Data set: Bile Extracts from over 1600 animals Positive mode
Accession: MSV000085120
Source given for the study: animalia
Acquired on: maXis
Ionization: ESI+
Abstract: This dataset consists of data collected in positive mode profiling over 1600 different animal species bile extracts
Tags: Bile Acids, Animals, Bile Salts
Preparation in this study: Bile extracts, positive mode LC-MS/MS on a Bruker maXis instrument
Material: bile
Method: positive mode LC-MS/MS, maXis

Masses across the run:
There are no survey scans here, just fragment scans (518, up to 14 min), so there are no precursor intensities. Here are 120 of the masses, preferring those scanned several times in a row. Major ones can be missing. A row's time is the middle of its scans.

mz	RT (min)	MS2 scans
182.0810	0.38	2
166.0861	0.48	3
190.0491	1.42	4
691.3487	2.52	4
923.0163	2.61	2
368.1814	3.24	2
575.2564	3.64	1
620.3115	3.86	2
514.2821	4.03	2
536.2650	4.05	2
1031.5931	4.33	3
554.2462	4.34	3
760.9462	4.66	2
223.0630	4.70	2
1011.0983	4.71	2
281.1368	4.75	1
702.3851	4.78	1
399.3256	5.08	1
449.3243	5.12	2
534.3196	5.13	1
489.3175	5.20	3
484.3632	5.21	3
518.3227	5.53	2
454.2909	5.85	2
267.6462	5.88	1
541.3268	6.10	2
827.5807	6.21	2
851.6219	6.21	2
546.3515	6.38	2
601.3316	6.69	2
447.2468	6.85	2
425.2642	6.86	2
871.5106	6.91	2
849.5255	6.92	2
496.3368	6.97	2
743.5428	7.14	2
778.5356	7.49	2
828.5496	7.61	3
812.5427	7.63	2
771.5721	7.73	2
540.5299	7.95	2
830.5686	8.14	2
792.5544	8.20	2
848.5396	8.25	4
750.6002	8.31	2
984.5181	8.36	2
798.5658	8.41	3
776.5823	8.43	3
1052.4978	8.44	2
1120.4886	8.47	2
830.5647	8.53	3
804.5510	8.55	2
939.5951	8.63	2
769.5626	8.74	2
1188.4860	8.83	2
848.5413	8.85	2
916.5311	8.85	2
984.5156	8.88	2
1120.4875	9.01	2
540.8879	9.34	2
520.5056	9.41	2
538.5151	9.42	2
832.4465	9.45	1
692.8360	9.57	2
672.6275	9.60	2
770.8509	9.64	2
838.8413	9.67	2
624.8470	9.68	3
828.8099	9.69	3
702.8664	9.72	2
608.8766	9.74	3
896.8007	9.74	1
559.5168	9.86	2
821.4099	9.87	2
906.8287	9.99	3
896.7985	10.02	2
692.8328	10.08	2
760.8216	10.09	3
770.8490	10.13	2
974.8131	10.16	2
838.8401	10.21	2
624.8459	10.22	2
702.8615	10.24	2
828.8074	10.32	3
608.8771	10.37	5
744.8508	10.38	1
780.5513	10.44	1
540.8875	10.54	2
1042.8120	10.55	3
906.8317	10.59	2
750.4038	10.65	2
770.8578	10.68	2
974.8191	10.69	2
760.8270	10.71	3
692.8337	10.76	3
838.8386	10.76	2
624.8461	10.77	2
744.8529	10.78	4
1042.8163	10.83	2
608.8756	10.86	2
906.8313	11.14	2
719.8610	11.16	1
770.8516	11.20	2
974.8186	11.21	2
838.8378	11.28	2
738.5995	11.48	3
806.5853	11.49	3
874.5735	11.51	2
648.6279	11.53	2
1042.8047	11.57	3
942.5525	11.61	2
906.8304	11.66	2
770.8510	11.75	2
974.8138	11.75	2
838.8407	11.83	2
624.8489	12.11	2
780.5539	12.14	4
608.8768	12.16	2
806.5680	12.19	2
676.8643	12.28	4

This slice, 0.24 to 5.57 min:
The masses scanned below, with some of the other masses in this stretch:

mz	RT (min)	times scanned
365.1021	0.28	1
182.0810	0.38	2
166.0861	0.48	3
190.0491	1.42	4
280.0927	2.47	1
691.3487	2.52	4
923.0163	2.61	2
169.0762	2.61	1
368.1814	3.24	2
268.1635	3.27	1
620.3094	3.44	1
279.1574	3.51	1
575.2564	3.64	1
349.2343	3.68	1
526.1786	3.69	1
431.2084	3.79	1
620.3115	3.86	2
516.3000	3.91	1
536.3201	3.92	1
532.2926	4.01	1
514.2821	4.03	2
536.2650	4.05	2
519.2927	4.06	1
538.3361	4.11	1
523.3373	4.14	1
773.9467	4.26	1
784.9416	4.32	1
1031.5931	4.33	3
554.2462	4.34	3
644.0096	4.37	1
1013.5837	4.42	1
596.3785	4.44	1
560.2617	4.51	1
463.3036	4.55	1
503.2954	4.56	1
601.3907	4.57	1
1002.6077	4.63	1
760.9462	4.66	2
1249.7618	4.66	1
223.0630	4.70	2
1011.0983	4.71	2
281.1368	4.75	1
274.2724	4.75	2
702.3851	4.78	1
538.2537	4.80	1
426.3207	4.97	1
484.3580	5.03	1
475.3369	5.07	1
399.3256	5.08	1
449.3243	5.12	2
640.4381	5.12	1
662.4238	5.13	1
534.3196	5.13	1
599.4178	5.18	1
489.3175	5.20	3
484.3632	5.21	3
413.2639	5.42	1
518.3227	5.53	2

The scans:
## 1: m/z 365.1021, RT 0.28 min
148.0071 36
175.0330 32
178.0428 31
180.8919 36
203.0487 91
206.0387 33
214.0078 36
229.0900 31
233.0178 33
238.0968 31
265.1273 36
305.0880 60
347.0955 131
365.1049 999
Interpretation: The ion is C12H22NaO11+. A better scan would help confirm this.

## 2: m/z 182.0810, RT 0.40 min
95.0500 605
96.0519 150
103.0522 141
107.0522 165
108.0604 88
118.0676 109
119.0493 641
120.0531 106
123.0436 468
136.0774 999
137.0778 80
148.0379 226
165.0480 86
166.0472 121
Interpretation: The ion is C9H12NO3+. Likely class: Carboxylic acids and derivatives. A better scan would help confirm this.
Assigned peaks: 148.0379 = C8H6NO2+; 123.0436 = C7H7O2+; 119.0493 = C8H7O+; 95.0500 = C6H7O+

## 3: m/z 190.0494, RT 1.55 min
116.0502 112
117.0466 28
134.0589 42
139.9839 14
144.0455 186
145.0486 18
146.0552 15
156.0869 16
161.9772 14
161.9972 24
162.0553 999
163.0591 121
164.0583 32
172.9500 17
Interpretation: Ion C10H8NO3+, likely [M+H]+ of C10H7NO3; structure open. A better scan would help confirm this.
Assigned peaks: 162.0553 = C9H8NO2+; 134.0589 = C8H8NO+; 116.0502 = C8H6N+
Ranked candidates for C10H7NO3 [M+H]+: Kynurenic acid, O=C(O)c1cc(=O)c2ccccc2[nH]1: 0.25; 8-hydroxy-2-quinolinecarboxylic acid, O=C(O)c1ccc2cccc(O)c2n1: 0.07; none of these: 0.68

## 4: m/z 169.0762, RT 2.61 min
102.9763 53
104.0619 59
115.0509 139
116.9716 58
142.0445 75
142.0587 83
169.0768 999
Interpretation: The ion is C11H9N2+. A better scan would help confirm this.

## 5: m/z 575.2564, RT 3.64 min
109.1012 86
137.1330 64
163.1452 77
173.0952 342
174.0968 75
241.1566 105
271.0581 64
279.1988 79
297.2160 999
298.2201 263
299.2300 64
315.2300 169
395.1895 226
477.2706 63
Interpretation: Best ion formula, uncertain: C30H35N6O6+. A better scan would help confirm this.

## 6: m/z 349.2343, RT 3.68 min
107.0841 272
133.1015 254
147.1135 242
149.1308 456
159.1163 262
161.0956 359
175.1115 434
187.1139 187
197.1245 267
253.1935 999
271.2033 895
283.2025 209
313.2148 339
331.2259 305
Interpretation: Ion C21H33O4+, likely [M+H]+ of C21H32O4; structure open. Likely class: Steroids and steroid derivatives.
Assigned peaks: 331.2259 = C21H31O3+; 313.2148 = C21H29O2+; 271.2033 = C19H27O+; 253.1935 = C19H25+; 175.1115 = C12H15O+; 161.0956 = C11H13O+; 159.1163 = C12H15+; 133.1015 = C10H13+; 107.0841 = C8H11+
Ranked candidates for C21H32O4 [M+H]+: CC(=O)C1(O)CCC2C3CCC4CC(O)CCC4(C)C3C(=O)CC21C: 0.44; Alfadolone, CC12CC(=O)C3C(CCC4CC(O)CCC43C)C1CCC2C(=O)CO: 0.30; CC(=O)C1(O)CCC2C3CC(=O)C4CC(O)CCC4(C)C3CCC21C: 0.06; none of these: 0.20

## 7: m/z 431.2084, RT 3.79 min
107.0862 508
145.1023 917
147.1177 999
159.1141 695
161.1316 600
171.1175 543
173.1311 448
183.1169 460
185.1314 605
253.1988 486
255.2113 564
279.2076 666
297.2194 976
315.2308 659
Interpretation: Best ion formula, uncertain: C21H35O7S+. A better scan would help confirm this.
Assigned peaks: 255.2113 = C19H27+; 253.1988 = C16H29S+; 185.1314 = C14H17+; 183.1169 = C14H15+; 173.1311 = C13H17+; 171.1175 = C13H15+; 161.1316 = C12H17+; 147.1177 = C11H15+; 145.1023 = C11H13+; 107.0862 = C8H11+

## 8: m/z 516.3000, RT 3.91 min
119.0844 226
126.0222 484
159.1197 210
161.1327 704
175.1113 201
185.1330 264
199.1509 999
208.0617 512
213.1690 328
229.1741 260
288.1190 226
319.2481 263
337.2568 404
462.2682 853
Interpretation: Ion C26H46NO7S+, likely [M+H]+ of C26H45NO7S; structure open. Likely class: Steroids and steroid derivatives.
Assigned peaks: 462.2682 = C26H40NO4S+; 319.2481 = C17H35O5+; 208.0617 = C10H10NO4+; 199.1509 = C12H23S+; 185.1330 = C14H17+; 175.1113 = C12H15O+; 161.1327 = C12H17+; 159.1197 = C9H19S+; 126.0222 = C2H8NO3S+; 119.0844 = C9H11+
Ranked candidates for C26H45NO7S [M+H]+: taurohyocholic acid, CC(CCC(=O)NCCS(=O)(=O)O)C1CCC2C3C(O)C(O)C4CC(O)CCC4(C)C3CCC12C: 0.07; Taurocholic acid, CC(CCC(=O)NCCS(=O)(=O)O)C1CCC2C3C(O)CC4CC(O)CCC4(C)C3CC(O)C12C: 0.04; CC(CCC(=O)NCCS(=O)(=O)O)C1CCC2C3(O)CCC4CC(O)CCC4(C)C3CC(O)C12C: 0.04; none of these: 0.85

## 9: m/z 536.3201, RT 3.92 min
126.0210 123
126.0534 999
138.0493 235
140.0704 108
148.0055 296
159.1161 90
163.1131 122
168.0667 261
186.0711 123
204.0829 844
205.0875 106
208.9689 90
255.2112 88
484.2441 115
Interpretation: Best ion formula, uncertain: C29H46NO8+. Some main peaks are unassigned, so the spectrum may be mixed.

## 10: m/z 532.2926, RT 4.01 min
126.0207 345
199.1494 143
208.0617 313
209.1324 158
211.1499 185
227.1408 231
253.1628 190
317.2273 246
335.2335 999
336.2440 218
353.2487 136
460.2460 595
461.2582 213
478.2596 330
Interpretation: Ion C26H46NO8S+, likely [M+H]+ of C26H45NO8S; structure open. Likely class: Steroids and steroid derivatives.
Assigned peaks: 478.2596 = C26H40NO5S+; 461.2582 = C23H41O7S+; 227.1408 = C16H19O+; 211.1499 = C13H23S+; 209.1324 = C16H17+; 208.0617 = C10H10NO4+; 199.1494 = C15H19+; 126.0207 = C2H8NO3S+
Ranked candidates for C26H45NO8S [M+H]+: CC(CCC(=O)NCCS(=O)(=O)O)C1CCC2C3C(O)CC4C(O)C(O)CCC4(C)C3CC(O)C12C: 0.05; CC(CCC(=O)NCCS(=O)(=O)O)C1CCC2C3C(O)C(O)C4CC(O)CCC4(C)C3CC(O)C12C (in silico): 0.04; CC(CCC(=O)NCCS(=O)(=O)O)C1CCC2(O)C3C(O)CC4CC(O)CC(O)C4(C)C3CCC12C: 0.04; none of these: 0.87

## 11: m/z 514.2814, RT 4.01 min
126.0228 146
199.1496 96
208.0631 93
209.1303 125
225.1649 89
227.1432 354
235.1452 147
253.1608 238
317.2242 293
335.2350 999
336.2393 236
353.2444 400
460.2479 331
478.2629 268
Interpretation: Elutes with scan 10, and the two masses fit one molecule, C26H45NO8S, as [M+H]+ there and [M+H-H2O]+ here. From this scan alone: [M+H]+ of C26H43NO7S; best candidate, uncertain: 7-oxo-taurodeoxycholate, CC(CCC(=O)NCCS(=O)(=O)O)C1CCC2C3C(=O)CC4CC(O)CCC4(C)C3CC(O)C12C. Likely class: Steroids and steroid derivatives.
Assigned peaks: 478.2629 = C26H40NO5S+; 353.2444 = C24H33O2+; 335.2350 = C24H31O+; 317.2242 = C24H29+; 253.1608 = C15H25OS+; 227.1432 = C16H19O+; 225.1649 = C17H21+; 208.0631 = C7H14NO4S+; 199.1496 = C12H23S+; 126.0228 = C2H8NO3S+
Ranked candidates for C26H43NO7S [M+H]+: 7-oxo-taurodeoxycholate, CC(CCC(=O)NCCS(=O)(=O)O)C1CCC2C3C(=O)CC4CC(O)CCC4(C)C3CC(O)C12C: 0.70; none of these: 0.30

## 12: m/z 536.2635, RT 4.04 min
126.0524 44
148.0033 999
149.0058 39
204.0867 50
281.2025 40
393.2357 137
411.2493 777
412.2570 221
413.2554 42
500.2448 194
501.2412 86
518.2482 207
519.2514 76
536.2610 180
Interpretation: Elutes with scan 11, and the two masses fit one molecule, C26H43NO7S, as [M+H]+ there and [M+Na]+ here. Without that clue: Tentatively CC(CCC(=O)NCCS(=O)(=O)O)C1CCC2C3C(O)CC4CC(O)CCC4(C)C3CC(=O)C12C or a related isomer (C26H43NO7S, [M+Na]+). Likely class: Steroids and steroid derivatives.
Assigned peaks: 536.2610 = precursor; 411.2493 = C24H36NaO4+; 204.0867 = C8H14NO5+; 126.0524 = C4H9NNaO2+

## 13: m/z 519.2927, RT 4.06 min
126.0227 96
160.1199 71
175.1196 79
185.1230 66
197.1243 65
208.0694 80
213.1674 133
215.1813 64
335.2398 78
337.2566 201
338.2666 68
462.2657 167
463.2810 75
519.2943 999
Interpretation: Formula: undetermined. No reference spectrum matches.

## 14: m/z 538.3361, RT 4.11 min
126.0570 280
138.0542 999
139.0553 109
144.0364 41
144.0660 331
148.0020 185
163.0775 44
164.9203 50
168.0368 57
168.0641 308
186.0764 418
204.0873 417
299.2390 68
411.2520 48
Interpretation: Ion C29H48NO8+, likely [M+H]+ of C29H47NO8; structure open.
Assigned peaks: 411.2520 = C26H35O4+; 204.0873 = C8H14NO5+; 186.0764 = C8H12NO4+; 168.0641 = C8H10NO3+; 144.0660 = C6H10NO3+; 138.0542 = C7H8NO2+

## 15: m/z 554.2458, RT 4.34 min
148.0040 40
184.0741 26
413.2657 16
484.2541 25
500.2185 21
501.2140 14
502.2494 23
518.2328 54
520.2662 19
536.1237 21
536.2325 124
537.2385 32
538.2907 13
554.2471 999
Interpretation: Best ion formula, uncertain: C29H36N3O8+. A better scan would help confirm this.

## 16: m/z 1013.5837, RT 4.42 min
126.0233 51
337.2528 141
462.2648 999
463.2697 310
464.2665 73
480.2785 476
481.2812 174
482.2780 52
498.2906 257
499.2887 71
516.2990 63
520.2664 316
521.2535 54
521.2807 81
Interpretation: Best ion formula, uncertain: C52H89N2O13S2+. This ion alone may not settle the call.

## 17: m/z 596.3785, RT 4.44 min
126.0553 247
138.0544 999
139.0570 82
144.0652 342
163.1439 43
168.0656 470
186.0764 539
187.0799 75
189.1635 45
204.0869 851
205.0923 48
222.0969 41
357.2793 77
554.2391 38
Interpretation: Tentatively CC(=O)NC1C(OC2CC3C4CCC(C(C)CCC(=O)O)C4(C)CCC3C3(C)CCC(O)CC23)OC(CO)C(O)C1O or a related isomer (C32H53NO9, [M+H]+). Likely class: Steroids and steroid derivatives.
Assigned peaks: 357.2793 = C24H37O2+; 222.0969 = C8H16NO6+; 204.0869 = C8H14NO5+; 189.1635 = C14H21+; 186.0764 = C8H12NO4+; 168.0656 = C8H10NO3+; 144.0652 = C6H10NO3+; 138.0544 = C7H8NO2+; 126.0553 = C6H8NO2+
Ranked candidates for C32H53NO9 [M+H]+: CC(=O)NC1C(OC2CC3C4CCC(C(C)CCC(=O)O)C4(C)CCC3C3(C)CCC(O)CC23)OC(CO)C(O)C1O: 0.11; CC(=O)NC1C(OC2CCC3(C)C(C2)CC(O)C2C3CCC3(C)C(C(C)CCC(=O)O)CCC23)OC(CO)C(O)C1O: 0.08; CC(=O)NC1C(OC2CC3CC(O)CCC3(C)C3CCC4(C)C(C(C)CCC(=O)O)CCC4C23)OC(CO)C(O)C1O: 0.05; CC(=O)NC1C(OC2CCC3(C)C(CCC4C3CC(O)C3(C)C(C(C)CCC(=O)O)CCC43)C2)OC(CO)C(O)C1O: 0.05; CC(=O)NC1C(OC2CCC3(C)C(C2)C(O)CC2C4CCC(C(C)CCC(=O)O)C4(C)CCC23)OC(CO)C(O)C1O: 0.04; none of these: 0.67

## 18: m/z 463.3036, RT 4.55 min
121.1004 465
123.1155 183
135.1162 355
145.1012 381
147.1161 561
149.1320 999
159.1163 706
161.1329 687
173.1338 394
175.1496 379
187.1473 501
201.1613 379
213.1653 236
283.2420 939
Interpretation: Best ion formula, uncertain: C27H43O6+. Likely class: Steroids and steroid derivatives.
Assigned peaks: 283.2420 = C21H31+; 187.1473 = C14H19+; 161.1329 = C12H17+; 159.1163 = C12H15+; 149.1320 = C11H17+; 147.1161 = C11H15+; 145.1012 = C11H13+; 135.1162 = C10H15+; 123.1155 = C9H15+; 121.1004 = C9H13+

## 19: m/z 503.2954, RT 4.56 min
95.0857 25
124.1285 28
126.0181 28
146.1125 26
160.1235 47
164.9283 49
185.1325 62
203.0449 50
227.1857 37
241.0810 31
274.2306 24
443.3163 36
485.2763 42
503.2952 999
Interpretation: Best ion formula, uncertain: C29H43O7+. Possibly formed in the source.

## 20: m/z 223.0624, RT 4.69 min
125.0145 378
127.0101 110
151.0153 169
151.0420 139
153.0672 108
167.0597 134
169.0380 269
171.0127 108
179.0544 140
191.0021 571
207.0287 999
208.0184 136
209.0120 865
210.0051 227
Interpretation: Reads as siloxane background ion. A better scan would help confirm this.

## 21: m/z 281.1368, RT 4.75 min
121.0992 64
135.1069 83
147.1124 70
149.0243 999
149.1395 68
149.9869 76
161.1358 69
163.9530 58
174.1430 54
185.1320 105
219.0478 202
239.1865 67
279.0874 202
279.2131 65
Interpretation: Best ion formula, uncertain: C15H21O5+. A better scan would help confirm this.
Assigned peaks: 185.1320 = C14H17+; 149.0243 = C8H5O3+

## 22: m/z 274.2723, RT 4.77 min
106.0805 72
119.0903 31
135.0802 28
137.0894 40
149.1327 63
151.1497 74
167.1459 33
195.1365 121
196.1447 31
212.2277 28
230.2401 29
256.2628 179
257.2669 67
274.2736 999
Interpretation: The ion is C16H36NO2+. A better scan would help confirm this.

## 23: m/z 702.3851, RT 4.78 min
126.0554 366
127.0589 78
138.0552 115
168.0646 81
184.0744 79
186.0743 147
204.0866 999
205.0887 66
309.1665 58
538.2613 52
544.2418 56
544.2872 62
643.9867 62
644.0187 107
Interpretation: Best ion formula, uncertain: C38H56NO11+.
Assigned peaks: 544.2872 = C30H42NO8+; 538.2613 = C27H40NO10+; 309.1665 = C17H25O5+; 204.0866 = C8H14NO5+; 186.0743 = C8H12NO4+; 168.0646 = C8H10NO3+; 138.0552 = C7H8NO2+; 126.0554 = C6H8NO2+

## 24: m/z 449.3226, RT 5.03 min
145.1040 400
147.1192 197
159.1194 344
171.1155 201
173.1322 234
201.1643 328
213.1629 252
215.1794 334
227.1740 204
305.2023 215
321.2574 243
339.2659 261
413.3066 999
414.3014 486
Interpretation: Tentatively CC(CCCC(CO)C(=O)O)C1CCC2C3C(O)CC4CC(O)CCC4(C)C3CC(O)C12C or a related isomer (C27H46O6, [M+H-H2O]+). Likely class: Steroids and steroid derivatives.
Assigned peaks: 413.3066 = C27H41O3+; 339.2659 = C24H35O+; 321.2574 = C24H33+; 215.1794 = C16H23+; 213.1629 = C16H21+; 201.1643 = C15H21+; 173.1322 = C13H17+; 171.1155 = C13H15+

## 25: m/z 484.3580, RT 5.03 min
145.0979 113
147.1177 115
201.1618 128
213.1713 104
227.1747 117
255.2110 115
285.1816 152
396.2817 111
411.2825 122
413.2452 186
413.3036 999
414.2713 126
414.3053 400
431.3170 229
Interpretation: Tentatively CC(CCCC(CO)C(=O)O)C1CCC2C3C(O)CC4CC(O)CCC4(C)C3CC(O)C12C or a related isomer (C27H46O6, [M+NH4]+).
Assigned peaks: 431.3170 = C27H43O4+; 413.3036 = C27H41O3+; 255.2110 = C19H27+; 201.1618 = C15H21+; 147.1177 = C11H15+
Ranked candidates for C27H46O6 [M+NH4]+: CC(CCCC(CO)C(=O)O)C1CCC2C3C(O)CC4CC(O)CCC4(C)C3CC(O)C12C: 0.13; CC(CCC(O)C(C)C(=O)O)C1CCC2C3C(O)CC4CC(O)CCC4(C)C3CC(O)C12C: 0.06; none of these: 0.81

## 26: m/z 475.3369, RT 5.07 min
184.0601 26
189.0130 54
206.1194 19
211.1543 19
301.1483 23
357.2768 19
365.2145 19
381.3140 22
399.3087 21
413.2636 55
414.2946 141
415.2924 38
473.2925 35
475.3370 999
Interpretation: The ion is C27H48NaO5+. This ion alone may not settle the call.

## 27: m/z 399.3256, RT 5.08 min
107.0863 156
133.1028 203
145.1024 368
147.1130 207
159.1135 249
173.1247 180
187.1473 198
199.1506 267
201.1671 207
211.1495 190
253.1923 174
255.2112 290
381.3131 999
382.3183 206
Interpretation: The ion is C27H43O2+. A better scan would help confirm this.

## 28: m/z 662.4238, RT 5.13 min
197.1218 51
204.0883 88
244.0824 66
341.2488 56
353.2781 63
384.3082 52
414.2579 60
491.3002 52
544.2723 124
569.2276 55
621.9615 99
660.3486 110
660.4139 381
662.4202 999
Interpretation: The ion is C35H61NNaO9+. This ion alone may not settle the call.

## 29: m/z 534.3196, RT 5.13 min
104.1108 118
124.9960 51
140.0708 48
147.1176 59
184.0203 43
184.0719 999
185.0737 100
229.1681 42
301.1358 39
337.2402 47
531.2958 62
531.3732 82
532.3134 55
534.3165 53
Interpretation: Tentatively the lipid PC 18:2 (C26H48NO8P, [M+H]+).
Assigned peaks: 184.0719 = C5H15NO4P+; 147.1176 = C11H15+; 140.0708 = C7H10NO2+

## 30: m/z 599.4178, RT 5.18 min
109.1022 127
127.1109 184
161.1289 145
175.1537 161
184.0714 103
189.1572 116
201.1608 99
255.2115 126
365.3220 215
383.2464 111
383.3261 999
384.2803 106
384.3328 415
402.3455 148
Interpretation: Best ion formula, uncertain: C33H59O9+. Some main peaks are unassigned, so the spectrum may be mixed.

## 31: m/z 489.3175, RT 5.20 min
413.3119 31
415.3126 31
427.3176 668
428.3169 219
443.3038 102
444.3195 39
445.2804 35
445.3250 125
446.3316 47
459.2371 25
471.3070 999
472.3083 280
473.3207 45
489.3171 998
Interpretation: Ion C27H46NaO6+, likely [M+Na]+ of C27H46O6; structure open. Likely class: Steroids and steroid derivatives.
Assigned peaks: 489.3171 = precursor; 471.3070 = C27H44NaO5+; 445.3250 = C26H46NaO4+; 427.3176 = C26H44NaO3+
Ranked candidates for C27H46O6 [M+Na]+: CC(CCC(O)C(C)C(=O)O)C1CCC2C3C(O)CC4CC(O)CCC4(C)C3CC(O)C12C: 0.07; CC(CCCC(C)(O)C(=O)O)C1CCC2C3C(O)CC4CC(O)CCC4(C)C3CC(O)C12C: 0.05; none of these: 0.88

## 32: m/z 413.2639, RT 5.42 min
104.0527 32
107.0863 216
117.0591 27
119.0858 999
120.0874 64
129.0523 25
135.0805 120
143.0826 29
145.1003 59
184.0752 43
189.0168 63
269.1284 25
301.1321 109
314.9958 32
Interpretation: Tentatively 7alpha-hydroxy-3-oxo-5beta-cholan-24-oate, CC(CCC(=O)O)C1CCC2C3C(O)CC4CC(=O)CCC4(C)C3CCC12C or a related isomer (C24H38O4, [M+Na]+).
Assigned peaks: 145.1003 = C11H13+; 135.0805 = C9H11O+; 119.0858 = C9H11+; 107.0863 = C8H11+
Ranked candidates for C24H38O4 [M+Na]+: 7alpha-hydroxy-3-oxo-5beta-cholan-24-oate, CC(CCC(=O)O)C1CCC2C3C(O)CC4CC(=O)CCC4(C)C3CCC12C: 0.25; CC(CCC(=O)O)C1CCC2C3CC(=O)C4CC(O)CCC4(C)C3CCC12C: 0.17; Apocholic acid, CC(CCC(=O)O)C1CCC2=C3CCC4CC(O)CCC4(C)C3CC(O)C21C: 0.13; 3beta-Hydroxy-11-oxo-5beta-cholan-24-oic Acid, CC(CCC(=O)O)C1CCC2C3CCC4CC(O)CCC4(C)C3C(=O)CC12C: 0.07; none of these: 0.38

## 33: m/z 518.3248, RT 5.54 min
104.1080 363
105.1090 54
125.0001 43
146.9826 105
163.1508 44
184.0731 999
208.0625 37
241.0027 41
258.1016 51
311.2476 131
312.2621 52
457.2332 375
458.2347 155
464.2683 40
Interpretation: Tentatively the lipid LPC 18:3 (C26H48NO7P, [M+H]+).
Assigned peaks: 184.0731 = C5H15NO4P+; 146.9826 = C4H4O4P+; 125.0001 = C2H6O4P+; 104.1080 = C5H14NO+

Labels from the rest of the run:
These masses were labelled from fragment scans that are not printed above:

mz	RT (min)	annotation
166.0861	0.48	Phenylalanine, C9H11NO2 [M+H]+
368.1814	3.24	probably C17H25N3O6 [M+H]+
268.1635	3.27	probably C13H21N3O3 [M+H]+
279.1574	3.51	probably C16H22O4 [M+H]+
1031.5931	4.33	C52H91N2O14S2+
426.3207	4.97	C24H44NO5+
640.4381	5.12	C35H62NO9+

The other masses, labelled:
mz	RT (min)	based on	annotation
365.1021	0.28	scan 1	probably C12H22NaO11+
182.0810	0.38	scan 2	probably C9H12NO3+
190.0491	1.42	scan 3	probably C10H7NO3 [M+H]+
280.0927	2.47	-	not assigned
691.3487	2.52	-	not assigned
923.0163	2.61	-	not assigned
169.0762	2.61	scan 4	probably C11H9N2+
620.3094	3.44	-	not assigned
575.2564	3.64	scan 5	tentatively C30H35N6O6+
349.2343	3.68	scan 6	probably C21H32O4 [M+H]+
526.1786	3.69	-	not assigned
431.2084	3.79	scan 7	tentatively C21H35O7S+
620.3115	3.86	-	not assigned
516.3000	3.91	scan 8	probably C26H45NO7S [M+H]+
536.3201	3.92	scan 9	tentatively C29H46NO8+ (the spectrum may be mixed)
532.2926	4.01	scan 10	probably C26H45NO8S [M+H]+
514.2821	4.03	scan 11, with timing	tentatively 7-oxo-taurodeoxycholate, C26H43NO7S [M+H]+, though it may just be [M+H-H2O]+ of the molecule that gives 532.2926 (C26H45NO8S)
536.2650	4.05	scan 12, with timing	tentatively CC(CCC(=O)NCCS(=O)(=O)O)C1CCC2C3C(O)CC4CC(O)CCC4(C)C3CC(=O)C12C or an isomer, C26H43NO7S [M+Na]+, though it may just be [M+Na]+ of the molecule that gives 514.2821 (tentatively 7-oxo-taurodeoxycholate)
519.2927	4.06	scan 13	not assigned
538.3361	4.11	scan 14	probably C29H47NO8 [M+H]+
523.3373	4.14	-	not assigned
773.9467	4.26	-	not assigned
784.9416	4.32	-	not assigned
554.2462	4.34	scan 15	tentatively C29H36N3O8+
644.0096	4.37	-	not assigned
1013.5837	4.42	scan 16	tentatively C52H89N2O13S2+
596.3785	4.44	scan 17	tentatively CC(=O)NC1C(OC2CC3C4CCC(C(C)CCC(=O)O)C4(C)CCC3C3(C)CCC(O)CC23)OC(CO)C(O)C1O or an isomer, C32H53NO9 [M+H]+
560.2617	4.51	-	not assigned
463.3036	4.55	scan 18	tentatively C27H43O6+
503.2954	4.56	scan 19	tentatively C29H43O7+
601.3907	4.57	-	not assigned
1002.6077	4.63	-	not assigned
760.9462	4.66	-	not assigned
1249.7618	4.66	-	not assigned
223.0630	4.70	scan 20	probably a siloxane background ion
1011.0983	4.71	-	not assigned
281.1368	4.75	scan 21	tentatively C15H21O5+
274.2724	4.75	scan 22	probably C16H36NO2+
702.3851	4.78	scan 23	tentatively C38H56NO11+
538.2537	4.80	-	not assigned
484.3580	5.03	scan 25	tentatively CC(CCCC(CO)C(=O)O)C1CCC2C3C(O)CC4CC(O)CCC4(C)C3CC(O)C12C or an isomer, C27H46O6 [M+NH4]+
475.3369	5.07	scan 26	probably C27H48NaO5+
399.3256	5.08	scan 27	probably C27H43O2+
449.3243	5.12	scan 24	tentatively CC(CCCC(CO)C(=O)O)C1CCC2C3C(O)CC4CC(O)CCC4(C)C3CC(O)C12C or an isomer, C27H46O6 [M+H-H2O]+
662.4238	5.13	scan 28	probably C35H61NNaO9+
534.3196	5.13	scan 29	tentatively PC 18:2, C26H48NO8P [M+H]+
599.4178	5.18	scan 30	tentatively C33H59O9+ (the spectrum may be mixed)
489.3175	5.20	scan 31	probably C27H46O6 [M+Na]+
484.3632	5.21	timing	probably [M+NH4]+ of the molecule that gives 489.3175 (C27H46O6)
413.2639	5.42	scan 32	tentatively 7alpha-hydroxy-3-oxo-5beta-cholan-24-oate or an isomer, C24H38O4 [M+Na]+
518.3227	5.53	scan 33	tentatively LPC 18:3, C26H48NO7P [M+H]+

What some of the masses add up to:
- At 5.20 min, 2 masses probably come from one molecule, C27H46O6: 489.3175 [M+Na]+ and 484.3632 [M+NH4]+.